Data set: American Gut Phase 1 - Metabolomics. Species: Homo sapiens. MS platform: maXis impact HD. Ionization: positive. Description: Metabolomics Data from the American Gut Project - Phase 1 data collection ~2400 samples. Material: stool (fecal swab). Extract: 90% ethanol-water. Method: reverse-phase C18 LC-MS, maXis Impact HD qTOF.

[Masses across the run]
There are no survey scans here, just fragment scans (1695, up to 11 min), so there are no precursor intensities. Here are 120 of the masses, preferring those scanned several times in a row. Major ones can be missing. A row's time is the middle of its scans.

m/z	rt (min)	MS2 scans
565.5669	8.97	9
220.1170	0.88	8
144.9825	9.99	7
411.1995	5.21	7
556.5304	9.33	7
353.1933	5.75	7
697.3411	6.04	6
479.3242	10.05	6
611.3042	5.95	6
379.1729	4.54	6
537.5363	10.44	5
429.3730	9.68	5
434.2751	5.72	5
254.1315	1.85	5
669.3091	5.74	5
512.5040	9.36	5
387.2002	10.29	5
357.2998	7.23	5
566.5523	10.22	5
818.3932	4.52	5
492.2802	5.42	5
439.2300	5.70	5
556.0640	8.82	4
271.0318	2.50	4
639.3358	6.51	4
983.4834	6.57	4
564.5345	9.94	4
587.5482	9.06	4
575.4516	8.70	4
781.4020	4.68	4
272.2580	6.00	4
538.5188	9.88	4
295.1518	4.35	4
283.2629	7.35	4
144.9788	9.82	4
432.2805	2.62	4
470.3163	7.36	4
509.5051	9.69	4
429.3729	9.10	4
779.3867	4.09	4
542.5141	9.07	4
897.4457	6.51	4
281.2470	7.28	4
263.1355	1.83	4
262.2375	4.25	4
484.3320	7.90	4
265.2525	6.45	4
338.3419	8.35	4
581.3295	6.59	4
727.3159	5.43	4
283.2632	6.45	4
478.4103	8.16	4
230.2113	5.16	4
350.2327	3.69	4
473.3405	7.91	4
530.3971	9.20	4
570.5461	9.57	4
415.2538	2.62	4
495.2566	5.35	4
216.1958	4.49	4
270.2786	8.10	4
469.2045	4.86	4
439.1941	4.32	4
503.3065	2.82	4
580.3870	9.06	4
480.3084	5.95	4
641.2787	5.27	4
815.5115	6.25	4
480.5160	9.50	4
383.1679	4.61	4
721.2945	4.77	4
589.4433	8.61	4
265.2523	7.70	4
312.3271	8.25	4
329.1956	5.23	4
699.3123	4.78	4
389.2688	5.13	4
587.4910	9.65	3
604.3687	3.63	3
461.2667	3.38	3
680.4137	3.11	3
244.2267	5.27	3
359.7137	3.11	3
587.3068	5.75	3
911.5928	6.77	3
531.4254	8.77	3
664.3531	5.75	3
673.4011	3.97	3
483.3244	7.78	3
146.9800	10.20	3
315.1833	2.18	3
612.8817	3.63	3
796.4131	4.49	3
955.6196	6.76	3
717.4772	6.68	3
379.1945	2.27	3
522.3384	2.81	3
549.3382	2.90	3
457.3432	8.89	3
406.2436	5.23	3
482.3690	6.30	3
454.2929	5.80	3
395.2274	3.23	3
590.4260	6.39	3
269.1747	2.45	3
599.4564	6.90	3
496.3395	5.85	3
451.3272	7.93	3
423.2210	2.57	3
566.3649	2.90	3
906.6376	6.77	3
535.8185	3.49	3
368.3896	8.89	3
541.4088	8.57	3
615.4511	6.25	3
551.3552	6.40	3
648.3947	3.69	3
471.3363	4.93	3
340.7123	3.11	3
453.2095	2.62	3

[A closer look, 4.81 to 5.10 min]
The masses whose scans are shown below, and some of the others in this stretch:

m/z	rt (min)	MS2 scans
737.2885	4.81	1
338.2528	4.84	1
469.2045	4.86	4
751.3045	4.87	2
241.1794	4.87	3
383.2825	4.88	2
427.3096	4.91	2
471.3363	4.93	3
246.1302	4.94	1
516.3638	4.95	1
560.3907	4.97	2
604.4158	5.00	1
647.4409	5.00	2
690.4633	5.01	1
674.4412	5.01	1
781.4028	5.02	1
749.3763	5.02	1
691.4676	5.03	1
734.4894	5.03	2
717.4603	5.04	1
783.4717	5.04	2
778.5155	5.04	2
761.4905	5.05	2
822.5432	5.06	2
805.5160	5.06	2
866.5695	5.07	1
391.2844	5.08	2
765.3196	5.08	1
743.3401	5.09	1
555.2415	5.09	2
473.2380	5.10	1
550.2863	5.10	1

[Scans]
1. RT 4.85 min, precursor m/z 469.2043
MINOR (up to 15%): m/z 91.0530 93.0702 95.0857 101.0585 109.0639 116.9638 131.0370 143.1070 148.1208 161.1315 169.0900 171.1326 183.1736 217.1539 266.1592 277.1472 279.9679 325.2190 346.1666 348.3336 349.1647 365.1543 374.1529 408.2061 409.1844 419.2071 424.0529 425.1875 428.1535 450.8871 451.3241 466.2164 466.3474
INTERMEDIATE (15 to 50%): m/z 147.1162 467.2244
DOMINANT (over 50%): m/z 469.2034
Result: Tentative composition C21H34NaO10+. Estimated probability 0.60.
Peaks: 93.0702 = C7H9+; 95.0857 = C7H11+; 109.0639 = C7H9O+; 143.1070 = C8H15O2+; 147.1162 = C11H15+; 161.1315 = C12H17+; 183.1736 = C12H23O+; 349.1647 = C19H25O6+; 365.1543 = C17H26NaO7+; 469.2034 = precursor

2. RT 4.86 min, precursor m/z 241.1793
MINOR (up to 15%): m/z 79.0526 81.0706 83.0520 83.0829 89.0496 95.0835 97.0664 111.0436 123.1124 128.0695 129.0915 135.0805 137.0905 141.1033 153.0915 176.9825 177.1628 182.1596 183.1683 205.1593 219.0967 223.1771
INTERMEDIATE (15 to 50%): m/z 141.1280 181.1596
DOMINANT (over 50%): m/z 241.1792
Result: The ion is C14H25O3+. This scan alone may not settle the call.

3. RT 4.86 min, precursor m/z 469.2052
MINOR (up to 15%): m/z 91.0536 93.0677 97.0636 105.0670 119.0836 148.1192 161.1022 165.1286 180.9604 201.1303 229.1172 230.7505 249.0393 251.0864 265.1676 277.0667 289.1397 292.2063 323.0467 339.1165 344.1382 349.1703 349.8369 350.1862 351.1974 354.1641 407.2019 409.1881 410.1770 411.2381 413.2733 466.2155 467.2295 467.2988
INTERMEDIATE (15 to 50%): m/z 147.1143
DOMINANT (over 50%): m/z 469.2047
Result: The ion is C21H34NaO10+. This scan alone may not settle the call. Estimated probability 0.93.
Peaks: 91.0536 = C7H7+; 249.0393 = C12H9O6+; 251.0864 = C20H11+; 277.0667 = C12H14NaO6+; 289.1397 = C15H22NaO4+; 407.2019 = C20H32NaO7+ (loss of CH2O3); 469.2047 = precursor

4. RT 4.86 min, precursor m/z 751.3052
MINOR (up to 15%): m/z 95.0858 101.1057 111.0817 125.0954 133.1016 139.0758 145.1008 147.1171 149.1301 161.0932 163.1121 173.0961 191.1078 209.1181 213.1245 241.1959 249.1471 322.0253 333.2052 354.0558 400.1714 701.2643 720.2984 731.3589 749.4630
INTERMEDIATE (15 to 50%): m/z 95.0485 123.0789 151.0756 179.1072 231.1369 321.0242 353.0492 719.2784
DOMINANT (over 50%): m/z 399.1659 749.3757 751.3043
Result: Mass differences fit CH4O to 719.2784. Fragments with one fitting formula: 163.1121 C11H15O+, 147.1171 C11H15+, 145.1008 C11H13+, 139.0758 C8H11O2+, 133.1016 C10H13+, 95.0858 C7H11+. No confident formula. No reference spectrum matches.

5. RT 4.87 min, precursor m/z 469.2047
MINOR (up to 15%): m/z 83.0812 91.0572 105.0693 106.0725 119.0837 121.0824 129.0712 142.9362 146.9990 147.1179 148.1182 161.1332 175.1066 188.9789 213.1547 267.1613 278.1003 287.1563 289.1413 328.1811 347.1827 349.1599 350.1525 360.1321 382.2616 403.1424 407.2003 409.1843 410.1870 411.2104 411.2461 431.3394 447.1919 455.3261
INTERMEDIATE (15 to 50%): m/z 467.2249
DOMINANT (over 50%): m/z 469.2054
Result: Tentative composition C21H34NaO10+. This scan alone may not settle the call.

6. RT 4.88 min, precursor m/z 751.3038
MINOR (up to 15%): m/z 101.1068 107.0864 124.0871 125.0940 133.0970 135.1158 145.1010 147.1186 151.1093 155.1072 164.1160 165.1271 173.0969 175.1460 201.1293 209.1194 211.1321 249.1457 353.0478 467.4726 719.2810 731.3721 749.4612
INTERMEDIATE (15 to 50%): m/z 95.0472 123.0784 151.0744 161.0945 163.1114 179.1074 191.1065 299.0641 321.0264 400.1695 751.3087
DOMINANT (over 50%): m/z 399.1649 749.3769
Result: Fragments with one fitting formula: 155.1072 C9H15O2+, 145.1010 C11H13+, 135.1158 C10H15+, 101.1068 C5H13N2+. No confident formula. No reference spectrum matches.

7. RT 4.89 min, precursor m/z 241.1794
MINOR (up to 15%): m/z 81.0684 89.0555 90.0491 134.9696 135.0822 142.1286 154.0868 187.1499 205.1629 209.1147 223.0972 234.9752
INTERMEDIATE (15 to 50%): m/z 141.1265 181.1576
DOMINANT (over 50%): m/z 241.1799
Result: Tentative composition C14H25O3+.

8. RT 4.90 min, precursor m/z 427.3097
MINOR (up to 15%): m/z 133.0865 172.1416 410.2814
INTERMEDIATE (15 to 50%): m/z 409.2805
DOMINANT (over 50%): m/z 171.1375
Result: Formula candidates: C22H43N4O2S+, score 0.22. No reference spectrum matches.

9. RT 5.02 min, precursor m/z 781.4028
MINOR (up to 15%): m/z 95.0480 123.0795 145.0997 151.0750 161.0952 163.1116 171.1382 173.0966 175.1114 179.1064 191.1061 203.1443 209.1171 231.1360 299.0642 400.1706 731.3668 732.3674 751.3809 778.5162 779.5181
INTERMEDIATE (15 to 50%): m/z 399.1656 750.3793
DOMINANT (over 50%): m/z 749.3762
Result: [M+H]+ of C41H56N4O11; best candidate, uncertain: 25-O-Desacetyl rifabutin, COC1C=COC2(C)Oc3c(C)c(O)c4c(O)c(c(C=NN5CCN(C)CC5)c(O)c4c3C2=O)NC(=O)C(C)=CC=CC(C)C(O)C(C)C(O)C(C)C(O)C1C. Estimated probability 0.67.
Structure candidates for C41H56N4O11 [M+H]+, most likely first: 25-O-Desacetyl rifabutin, COC1C=COC2(C)Oc3c(C)c(O)c4c(O)c(c(C=NN5CCN(C)CC5)c(O)c4c3C2=O)NC(=O)C(C)=CC=CC(C)C(O)C(C)C(O)C(C)C(O)C1C (67%); none of these (33%)
Peaks: 95.0480 = C6H7O+; 123.0795 = C8H11O+; 151.0750 = C9H11O2+; 163.1116 = C11H15O+; 171.1382 = C10H19O2+; 179.1064 = C11H15O2+; 191.1061 = C12H15O2+; 731.3668 = C40H51N4O9+; 749.3762 = C40H53N4O10+ (loss of CH4O)

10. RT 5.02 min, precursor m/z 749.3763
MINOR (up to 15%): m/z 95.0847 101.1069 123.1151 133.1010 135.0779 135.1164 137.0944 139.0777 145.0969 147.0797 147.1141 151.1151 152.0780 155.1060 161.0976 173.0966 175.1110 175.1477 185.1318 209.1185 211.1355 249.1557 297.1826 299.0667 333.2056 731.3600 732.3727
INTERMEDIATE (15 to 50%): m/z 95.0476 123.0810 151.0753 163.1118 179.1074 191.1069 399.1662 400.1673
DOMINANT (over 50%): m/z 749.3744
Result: Fragments with one fitting formula: 163.1118 C11H15O+, 145.0969 C6H13N2O2+, 135.1164 C10H15+, 133.1010 C10H13+, 123.0810 C8H11O+, 101.1069 C5H13N2+, 95.0847 C7H11+. No confident formula. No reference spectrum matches.

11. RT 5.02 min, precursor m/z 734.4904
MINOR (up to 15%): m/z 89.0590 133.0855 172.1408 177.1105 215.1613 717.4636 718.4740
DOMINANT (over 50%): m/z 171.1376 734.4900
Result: [M+NH4]+ of C34H68O15, probably CCCCCCCC(=O)OCCOCCOCCOCCOCCOCCOCCOCCOCCOCCOCCOCCOCCO. Estimated probability 0.74.
Structure candidates for C34H68O15 [M+NH4]+, most likely first: CCCCCCCC(=O)OCCOCCOCCOCCOCCOCCOCCOCCOCCOCCOCCOCCOCCO (74%); CCCCC(CC)C(=O)OCCOCCOCCOCCOCCOCCOCCOCCOCCOCCOCCOCCOCCO (4%); none of these (22%)
Peaks: 89.0590 = C4H9O2+ (piece *CCOCCO); 133.0855 = C6H13O3+ (piece *CCOCCOCCO); 171.1376 = C10H19O2+ (piece *CCOC(=O)CCCCCCC); 717.4636 = C34H69O15+ (loss of NH3); 734.4900 = precursor

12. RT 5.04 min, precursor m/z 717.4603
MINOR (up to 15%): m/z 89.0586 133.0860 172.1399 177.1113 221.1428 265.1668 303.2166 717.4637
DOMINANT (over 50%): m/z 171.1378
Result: Elutes with scan 11, and together they fit one molecule, C34H68O15, as [M+NH4]+ there and [M+H]+ here. [M+H]+ of C34H68O15, probably CCCCCCCC(=O)OCCOCCOCCOCCOCCOCCOCCOCCOCCOCCOCCOCCOCCO. Estimated probability 0.75.
Structure candidates for C34H68O15 [M+H]+, most likely first: CCCCCCCC(=O)OCCOCCOCCOCCOCCOCCOCCOCCOCCOCCOCCOCCOCCO (75%); none of these (25%)
Peaks: 89.0586 = C4H9O2+ (piece *CCOCCO); 133.0860 = C6H13O3+ (piece *CCOCCOCCO); 171.1378 = C10H19O2+ (piece *CCOC(=O)CCCCCCC); 717.4637 = precursor

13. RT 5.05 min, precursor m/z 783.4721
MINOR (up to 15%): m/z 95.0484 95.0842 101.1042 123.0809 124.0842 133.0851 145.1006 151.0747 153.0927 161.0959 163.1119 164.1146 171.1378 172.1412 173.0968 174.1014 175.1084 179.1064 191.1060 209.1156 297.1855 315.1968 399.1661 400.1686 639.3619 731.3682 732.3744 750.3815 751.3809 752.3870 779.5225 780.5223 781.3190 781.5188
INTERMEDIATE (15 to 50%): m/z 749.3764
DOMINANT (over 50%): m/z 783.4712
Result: Tentative composition C36H72NaO16+. This scan alone may not settle the call.

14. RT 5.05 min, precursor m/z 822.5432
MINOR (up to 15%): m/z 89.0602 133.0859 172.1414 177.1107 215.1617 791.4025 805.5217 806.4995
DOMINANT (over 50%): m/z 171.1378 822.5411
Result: [M+NH4]+ of C38H76O17, probably CCCCCCCC(=O)OCCOCCOCCOCCOCCOCCOCCOCCOCCOCCOCCOCCOCCOCCOCCO. Estimated probability 0.73. Likely class: Fatty Acyls.
Structure candidates for C38H76O17 [M+NH4]+, most likely first: CCCCCCCC(=O)OCCOCCOCCOCCOCCOCCOCCOCCOCCOCCOCCOCCOCCOCCOCCO (73%); CCCCC(CC)C(=O)OCCOCCOCCOCCOCCOCCOCCOCCOCCOCCOCCOCCOCCOCCOCCO (4%); none of these (23%)
Peaks: 89.0602 = C4H9O2+ (piece *CCOCCO); 133.0859 = C6H13O3+ (piece *CCOCCOCCO); 171.1378 = C10H19O2+ (piece *CCOC(=O)CCCCCCC); 822.5411 = precursor

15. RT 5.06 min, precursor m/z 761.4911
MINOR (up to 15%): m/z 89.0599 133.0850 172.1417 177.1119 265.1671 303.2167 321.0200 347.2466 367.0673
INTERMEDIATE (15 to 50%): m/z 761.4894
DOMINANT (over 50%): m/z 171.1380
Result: [M+H]+ of C36H72O16; best candidate, uncertain: CCCCCCCC(=O)OCCOCCOCCOCCOCCOCCOCCOCCOCCOCCOCCOCCOCCOCCO. Estimated probability 0.69. Likely class: Fatty Acyls.
Structure candidates for C36H72O16 [M+H]+, most likely first: CCCCCCCC(=O)OCCOCCOCCOCCOCCOCCOCCOCCOCCOCCOCCOCCOCCOCCO (69%); CCCCC(CC)C(=O)OCCOCCOCCOCCOCCOCCOCCOCCOCCOCCOCCOCCOCCOCCO (6%); none of these (25%)
Peaks: 133.0850 = C6H13O3+; 171.1380 = C10H19O2+; 303.2167 = C16H31O5+; 761.4894 = precursor

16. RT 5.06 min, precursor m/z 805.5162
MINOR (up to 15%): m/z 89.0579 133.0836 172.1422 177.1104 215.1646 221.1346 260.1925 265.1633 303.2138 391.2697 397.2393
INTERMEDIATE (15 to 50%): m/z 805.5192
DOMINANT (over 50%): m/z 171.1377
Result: Appears at about the same time as scan 14, and the two masses fit one molecule, C38H76O17, as [M+NH4]+ there and [M+H]+ here. That would make the ion C38H77O17+.
Structure candidates for C38H76O17 [M+H]+, most likely first: CCCCC(CC)C(=O)OCCOCCOCCOCCOCCOCCOCCOCCOCCOCCOCCOCCOCCOCCOCCO (9%); CCCCCCCC(=O)OCCOCCOCCOCCOCCOCCOCCOCCOCCOCCOCCOCCOCCOCCOCCO (6%); none of these (85%)
Peaks: 171.1377 = C10H19O2+; 215.1646 = C12H23O3+; 805.5192 = precursor

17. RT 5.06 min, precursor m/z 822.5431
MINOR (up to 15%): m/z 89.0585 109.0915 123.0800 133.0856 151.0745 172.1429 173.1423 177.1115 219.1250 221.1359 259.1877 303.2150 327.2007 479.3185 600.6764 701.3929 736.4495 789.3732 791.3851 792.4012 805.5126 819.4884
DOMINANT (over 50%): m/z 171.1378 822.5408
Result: Tentative composition C38H80NO17+. This ion alone may not settle the call. Estimated probability 0.63.
Peaks: 133.0856 = C6H13O3+; 171.1378 = C10H19O2+; 805.5126 = C38H77O17+ (loss of NH3); 822.5408 = precursor

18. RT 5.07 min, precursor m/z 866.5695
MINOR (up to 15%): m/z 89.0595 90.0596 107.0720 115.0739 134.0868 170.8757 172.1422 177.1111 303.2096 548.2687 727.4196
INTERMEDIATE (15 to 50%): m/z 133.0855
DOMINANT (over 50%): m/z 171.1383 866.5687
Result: [M+NH4]+ of C40H80O18; best candidate, uncertain: CCCCCCCC(=O)OCCOCCOCCOCCOCCOCCOCCOCCOCCOCCOCCOCCOCCOCCOCCOCCO. This scan alone may not settle the call. Estimated probability 0.68.
Structure candidates for C40H80O18 [M+NH4]+, most likely first: CCCCCCCC(=O)OCCOCCOCCOCCOCCOCCOCCOCCOCCOCCOCCOCCOCCOCCOCCOCCO (68%); none of these (32%)
Peaks: 89.0595 = C4H9O2+; 133.0855 = C6H13O3+; 171.1383 = C10H19O2+; 866.5687 = precursor

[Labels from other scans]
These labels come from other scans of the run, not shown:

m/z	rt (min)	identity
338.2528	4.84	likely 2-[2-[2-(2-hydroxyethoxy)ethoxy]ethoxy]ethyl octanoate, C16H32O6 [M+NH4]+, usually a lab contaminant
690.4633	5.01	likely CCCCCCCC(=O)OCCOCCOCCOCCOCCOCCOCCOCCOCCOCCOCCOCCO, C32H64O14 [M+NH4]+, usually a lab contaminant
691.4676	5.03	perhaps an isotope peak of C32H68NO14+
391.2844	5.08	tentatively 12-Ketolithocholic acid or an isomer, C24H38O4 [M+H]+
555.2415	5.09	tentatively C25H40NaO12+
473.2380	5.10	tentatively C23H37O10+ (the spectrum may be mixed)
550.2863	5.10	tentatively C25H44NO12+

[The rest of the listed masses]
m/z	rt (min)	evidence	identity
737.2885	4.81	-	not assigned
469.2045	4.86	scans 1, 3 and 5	tentatively C21H34NaO10+
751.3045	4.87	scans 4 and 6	not assigned
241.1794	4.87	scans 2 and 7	probably C14H25O3+
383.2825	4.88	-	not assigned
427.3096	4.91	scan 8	not assigned
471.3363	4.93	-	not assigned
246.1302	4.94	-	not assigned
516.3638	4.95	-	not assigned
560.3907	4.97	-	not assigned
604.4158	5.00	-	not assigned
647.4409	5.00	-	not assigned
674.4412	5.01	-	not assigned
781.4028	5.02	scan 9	tentatively 25-O-Desacetyl rifabutin, C41H56N4O11 [M+H]+
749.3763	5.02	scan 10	not assigned
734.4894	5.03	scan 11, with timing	probably [M+NH4]+ of the molecule that gives 717.4603 (C34H68O15), usually a lab contaminant
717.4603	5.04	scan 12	likely CCCCCCCC(=O)OCCOCCOCCOCCOCCOCCOCCOCCOCCOCCOCCOCCOCCO, C34H68O15 [M+H]+, usually a lab contaminant
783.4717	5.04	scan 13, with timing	probably [M+Na]+ of the molecule that gives 761.4905 (C36H72O16), usually a lab contaminant
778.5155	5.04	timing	probably [M+NH4]+ of the molecule that gives 761.4905 (C36H72O16), usually a lab contaminant
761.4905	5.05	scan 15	tentatively CCCCCCCC(=O)OCCOCCOCCOCCOCCOCCOCCOCCOCCOCCOCCOCCOCCOCCO, C36H72O16 [M+H]+, usually a lab contaminant
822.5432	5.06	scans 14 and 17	likely CCCCCCCC(=O)OCCOCCOCCOCCOCCOCCOCCOCCOCCOCCOCCOCCOCCOCCOCCO, C38H76O17 [M+NH4]+, usually a lab contaminant
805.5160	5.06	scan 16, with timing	probably [M+H]+ of the molecule that gives 822.5432 (C38H76O17), usually a lab contaminant
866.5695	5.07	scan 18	tentatively CCCCCCCC(=O)OCCOCCOCCOCCOCCOCCOCCOCCOCCOCCOCCOCCOCCOCCOCCOCCO, C40H80O18 [M+NH4]+, usually a lab contaminant
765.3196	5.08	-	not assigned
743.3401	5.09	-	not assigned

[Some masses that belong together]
- At 5.04 min, 2 masses probably come from one molecule, likely CCCCCCCC(=O)OCCOCCOCCOCCOCCOCCOCCOCCOCCOCCOCCOCCOCCO (C34H68O15), usually a lab contaminant: 717.4603 [M+H]+ and 734.4894 [M+NH4]+.
- At 5.05 min, 3 masses probably come from one molecule, tentatively CCCCCCCC(=O)OCCOCCOCCOCCOCCOCCOCCOCCOCCOCCOCCOCCOCCOCCO (C36H72O16), usually a lab contaminant: 761.4905 [M+H]+, 783.4717 [M+Na]+ and 778.5155 [M+NH4]+.
- At 5.06 min, 2 masses probably come from one molecule, likely CCCCCCCC(=O)OCCOCCOCCOCCOCCOCCOCCOCCOCCOCCOCCOCCOCCOCCOCCO (C38H76O17), usually a lab contaminant: 822.5432 [M+NH4]+ and 805.5160 [M+H]+.